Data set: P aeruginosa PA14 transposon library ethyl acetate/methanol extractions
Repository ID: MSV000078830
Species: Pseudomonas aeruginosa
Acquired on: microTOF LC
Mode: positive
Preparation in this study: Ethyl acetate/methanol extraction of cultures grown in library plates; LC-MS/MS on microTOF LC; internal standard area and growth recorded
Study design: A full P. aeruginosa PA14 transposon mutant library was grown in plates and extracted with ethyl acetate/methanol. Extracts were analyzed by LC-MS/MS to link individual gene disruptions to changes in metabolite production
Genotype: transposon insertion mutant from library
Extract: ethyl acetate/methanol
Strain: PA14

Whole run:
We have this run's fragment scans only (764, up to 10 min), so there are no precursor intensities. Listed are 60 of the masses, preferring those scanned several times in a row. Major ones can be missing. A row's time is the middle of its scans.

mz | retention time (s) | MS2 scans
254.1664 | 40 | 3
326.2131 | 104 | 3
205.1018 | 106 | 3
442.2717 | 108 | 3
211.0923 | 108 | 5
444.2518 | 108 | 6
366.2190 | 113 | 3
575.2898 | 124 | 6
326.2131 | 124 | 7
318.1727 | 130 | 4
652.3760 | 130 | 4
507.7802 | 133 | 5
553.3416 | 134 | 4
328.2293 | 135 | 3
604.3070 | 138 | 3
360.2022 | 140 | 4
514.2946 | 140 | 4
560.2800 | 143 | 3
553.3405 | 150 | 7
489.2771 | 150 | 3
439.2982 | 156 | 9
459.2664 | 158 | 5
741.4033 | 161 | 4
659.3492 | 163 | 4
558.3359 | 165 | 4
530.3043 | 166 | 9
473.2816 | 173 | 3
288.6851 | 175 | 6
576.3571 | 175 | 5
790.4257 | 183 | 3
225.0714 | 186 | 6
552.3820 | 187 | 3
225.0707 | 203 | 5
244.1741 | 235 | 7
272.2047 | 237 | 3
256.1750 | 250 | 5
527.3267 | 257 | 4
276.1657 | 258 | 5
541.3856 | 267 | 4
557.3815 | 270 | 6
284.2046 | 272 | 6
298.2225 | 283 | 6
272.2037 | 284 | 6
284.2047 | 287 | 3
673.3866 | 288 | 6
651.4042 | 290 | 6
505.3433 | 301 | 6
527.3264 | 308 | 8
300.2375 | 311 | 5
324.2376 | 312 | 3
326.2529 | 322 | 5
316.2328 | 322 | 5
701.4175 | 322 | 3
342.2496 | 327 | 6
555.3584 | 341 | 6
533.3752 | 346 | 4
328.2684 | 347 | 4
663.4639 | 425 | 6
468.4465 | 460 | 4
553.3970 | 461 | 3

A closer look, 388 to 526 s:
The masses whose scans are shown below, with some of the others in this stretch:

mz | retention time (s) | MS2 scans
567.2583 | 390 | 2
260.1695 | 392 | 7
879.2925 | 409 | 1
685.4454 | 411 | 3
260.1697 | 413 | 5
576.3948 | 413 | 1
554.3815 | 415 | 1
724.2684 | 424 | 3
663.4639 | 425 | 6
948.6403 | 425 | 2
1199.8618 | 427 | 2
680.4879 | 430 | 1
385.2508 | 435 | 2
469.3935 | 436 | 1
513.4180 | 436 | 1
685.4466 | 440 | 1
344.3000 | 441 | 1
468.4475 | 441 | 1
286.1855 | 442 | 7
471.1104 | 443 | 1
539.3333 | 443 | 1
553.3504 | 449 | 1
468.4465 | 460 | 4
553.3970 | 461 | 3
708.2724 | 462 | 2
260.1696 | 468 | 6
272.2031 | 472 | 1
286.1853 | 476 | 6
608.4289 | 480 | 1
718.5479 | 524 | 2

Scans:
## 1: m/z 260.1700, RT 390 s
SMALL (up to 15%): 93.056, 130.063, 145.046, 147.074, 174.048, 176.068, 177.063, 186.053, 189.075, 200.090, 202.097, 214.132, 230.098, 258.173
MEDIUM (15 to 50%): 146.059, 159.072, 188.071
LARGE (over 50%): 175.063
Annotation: Likely calcium adduct ion: CaC15H26N+. This scan alone may not settle the call. (p = 0.71)

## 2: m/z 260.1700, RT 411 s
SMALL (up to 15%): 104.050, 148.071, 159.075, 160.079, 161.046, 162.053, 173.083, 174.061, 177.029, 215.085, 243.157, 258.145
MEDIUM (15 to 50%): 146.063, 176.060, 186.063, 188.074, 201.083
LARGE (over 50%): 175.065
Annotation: Likely calcium adduct ion: CaC15H26N+. This scan alone may not settle the call. (p = 0.76)

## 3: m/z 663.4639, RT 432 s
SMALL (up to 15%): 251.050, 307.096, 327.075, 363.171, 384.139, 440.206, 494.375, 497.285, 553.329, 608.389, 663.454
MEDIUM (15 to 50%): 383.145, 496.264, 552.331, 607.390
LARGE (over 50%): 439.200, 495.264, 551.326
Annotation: [M+H]+ of C42H63O4P, probably Tris(2,4-di-tert-butylphenyl)phosphate, CC(C)(C)c1ccc(OP(=O)(Oc2ccc(C(C)(C)C)cc2C(C)(C)C)Oc2ccc(C(C)(C)C)cc2C(C)(C)C)c(C(C)(C)C)c1. (p = 0.83). Class: Organic phosphoric acids and derivatives.
Peak assignments:
- m/z 663.454 C42H64O4P+ precursor
- m/z 607.390 C38H56O4P+ loss of C4H8
- m/z 551.326 C34H48O4P+ loss of C8H16
- m/z 497.285 C30H42O4P+ loss of C12H22
- m/z 495.264 C30H40O4P+ loss of C12H24
- m/z 439.200 C26H32O4P+
- m/z 383.145 C22H24O4P+
- m/z 327.075 C18H16O4P+
Possible structures for C42H63O4P [M+H]+ (probability):
- 0.83 Tris(2,4-di-tert-butylphenyl)phosphate, CC(C)(C)c1ccc(OP(=O)(Oc2ccc(C(C)(C)C)cc2C(C)(C)C)Oc2ccc(C(C)(C)C)cc2C(C)(C)C)c(C(C)(C)C)c1
- 0.17 not listed

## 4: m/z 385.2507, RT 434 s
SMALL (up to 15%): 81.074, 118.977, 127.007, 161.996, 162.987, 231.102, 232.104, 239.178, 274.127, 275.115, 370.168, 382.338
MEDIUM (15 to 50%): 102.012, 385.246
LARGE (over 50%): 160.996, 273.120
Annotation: Ion C19H37N4S2+, likely [M+H]+ of C19H36N4S2; structure open. (p = 0.71).
Peak assignments:
- m/z 385.246 C19H37N4S2+ precursor
- m/z 273.120 C11H21N4S2+ loss of C8H16
Possible structures for C19H36N4S2 [M+H]+ (probability):
- 0.10 6-(dioctylamino)-1H-1,3,5-triazine-2,4-dithione, CCCCCCCCN(CCCCCCCC)c1nc(=S)[nH]c(=S)[nH]1
- 0.06 6-[bis(2-ethylhexyl)amino]-1H-1,3,5-triazine-2,4-dithione, CCCCC(CC)CN(CC(CC)CCCC)c1nc(=S)[nH]c(=S)[nH]1
- 0.84 not listed

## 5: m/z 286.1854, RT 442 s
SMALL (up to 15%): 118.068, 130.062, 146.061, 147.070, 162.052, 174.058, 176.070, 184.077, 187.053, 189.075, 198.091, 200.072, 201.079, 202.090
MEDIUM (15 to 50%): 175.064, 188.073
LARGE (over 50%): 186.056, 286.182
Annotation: Likely calcium adduct ion: CaC17H28N+. (p = 0.81)

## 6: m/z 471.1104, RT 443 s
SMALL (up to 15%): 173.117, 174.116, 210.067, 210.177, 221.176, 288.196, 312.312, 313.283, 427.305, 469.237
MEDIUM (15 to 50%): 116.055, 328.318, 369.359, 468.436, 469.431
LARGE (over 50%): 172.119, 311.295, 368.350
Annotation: Ion formula probably C26H16N4NaO4+. Another ion of the same compound would help confirm this. Some main peaks are unassigned, so the spectrum may be mixed.

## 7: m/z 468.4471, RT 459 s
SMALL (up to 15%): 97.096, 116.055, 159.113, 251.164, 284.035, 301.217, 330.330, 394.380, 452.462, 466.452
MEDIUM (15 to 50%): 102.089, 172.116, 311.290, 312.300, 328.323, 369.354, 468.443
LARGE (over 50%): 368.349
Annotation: Tentatively CCCCCCCCCCCCCCCCCC(=O)OCCN1C(C)(C)CC(O)CC1(C)C or a related isomer (C29H57NO3, [M+H]+).

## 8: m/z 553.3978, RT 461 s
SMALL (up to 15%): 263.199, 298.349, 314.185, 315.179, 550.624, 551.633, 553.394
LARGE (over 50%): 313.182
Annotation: Ion C30H58NaO5S+, likely [M+Na]+ of C30H58O5S; structure open. (p = 0.70).
Possible structures for C30H58O5S [M+Na]+ (probability):
- 0.37 Didodecyl 3,3'-sulphinylbispropionate, CCCCCCCCCCCCOC(=O)CC[S+]([O-])CCC(=O)OCCCCCCCCCCCC
- 0.63 not listed

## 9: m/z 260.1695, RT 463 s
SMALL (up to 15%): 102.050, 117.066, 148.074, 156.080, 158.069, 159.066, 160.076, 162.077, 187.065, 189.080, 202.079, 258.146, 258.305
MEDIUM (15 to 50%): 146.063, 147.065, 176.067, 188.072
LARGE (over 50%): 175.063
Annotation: Likely calcium adduct ion: CaC15H26N+. This scan alone may not settle the call. (p = 0.64)

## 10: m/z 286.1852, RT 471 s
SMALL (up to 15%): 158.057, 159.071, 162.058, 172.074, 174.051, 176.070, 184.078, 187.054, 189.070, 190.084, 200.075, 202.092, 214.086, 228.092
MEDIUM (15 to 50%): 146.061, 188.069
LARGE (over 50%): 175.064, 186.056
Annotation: Likely calcium adduct ion: CaC15H29NNa+. (p = 0.79)

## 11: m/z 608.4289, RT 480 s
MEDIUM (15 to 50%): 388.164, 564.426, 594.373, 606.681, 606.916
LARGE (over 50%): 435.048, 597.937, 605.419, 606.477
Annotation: Ion formula probably C31H63NO8P+. This scan alone may not settle the call.

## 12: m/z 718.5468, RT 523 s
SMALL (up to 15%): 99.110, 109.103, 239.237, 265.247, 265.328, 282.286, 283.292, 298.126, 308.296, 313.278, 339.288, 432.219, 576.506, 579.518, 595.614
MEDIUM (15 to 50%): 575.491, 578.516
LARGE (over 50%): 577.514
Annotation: Ion formula probably C39H77NO8P+. This scan alone may not settle the call. (p = 0.67).
Peak assignments:
- m/z 576.506 C33H71NO4P+ loss of C6H6O4
- m/z 339.288 C21H39O3+
- m/z 308.296 C20H38NO+
- m/z 239.237 C16H31O+
- m/z 109.103 C8H13+

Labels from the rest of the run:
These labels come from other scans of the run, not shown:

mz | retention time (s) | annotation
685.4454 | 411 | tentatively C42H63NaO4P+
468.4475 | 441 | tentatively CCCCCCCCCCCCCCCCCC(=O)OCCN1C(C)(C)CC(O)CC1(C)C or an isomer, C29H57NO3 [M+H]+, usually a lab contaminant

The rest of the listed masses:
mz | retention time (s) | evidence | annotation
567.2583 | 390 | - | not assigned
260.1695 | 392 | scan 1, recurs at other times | probably a calcium adduct ion (perhaps background, or a peak's tail)
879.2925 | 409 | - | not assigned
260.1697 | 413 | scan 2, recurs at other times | probably a calcium adduct ion (perhaps background, or a peak's tail)
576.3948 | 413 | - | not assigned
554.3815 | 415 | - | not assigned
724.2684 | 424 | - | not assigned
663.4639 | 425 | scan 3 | likely Tris(2,4-di-tert-butylphenyl)phosphate, C42H63O4P [M+H]+, usually a lab contaminant
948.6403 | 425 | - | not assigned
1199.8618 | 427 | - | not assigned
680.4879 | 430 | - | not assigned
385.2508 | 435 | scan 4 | probably C19H36N4S2 [M+H]+
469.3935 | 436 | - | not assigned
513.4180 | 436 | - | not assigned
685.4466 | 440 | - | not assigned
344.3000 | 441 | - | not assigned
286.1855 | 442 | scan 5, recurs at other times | probably a calcium adduct ion (perhaps background, or a peak's tail)
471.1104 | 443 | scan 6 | tentatively C26H16N4NaO4+ (the spectrum may be mixed)
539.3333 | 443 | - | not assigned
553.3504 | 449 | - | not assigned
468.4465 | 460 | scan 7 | tentatively CCCCCCCCCCCCCCCCCC(=O)OCCN1C(C)(C)CC(O)CC1(C)C or an isomer, C29H57NO3 [M+H]+, usually a lab contaminant
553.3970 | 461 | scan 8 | probably C30H58O5S [M+Na]+
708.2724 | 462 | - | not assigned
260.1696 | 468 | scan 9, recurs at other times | probably a calcium adduct ion (perhaps background, or a peak's tail)
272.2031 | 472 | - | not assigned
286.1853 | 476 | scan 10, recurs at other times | probably a calcium adduct ion (perhaps background, or a peak's tail)
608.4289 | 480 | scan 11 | tentatively C31H63NO8P+
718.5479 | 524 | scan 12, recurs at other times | tentatively C39H77NO8P+ (perhaps background, or a peak's tail)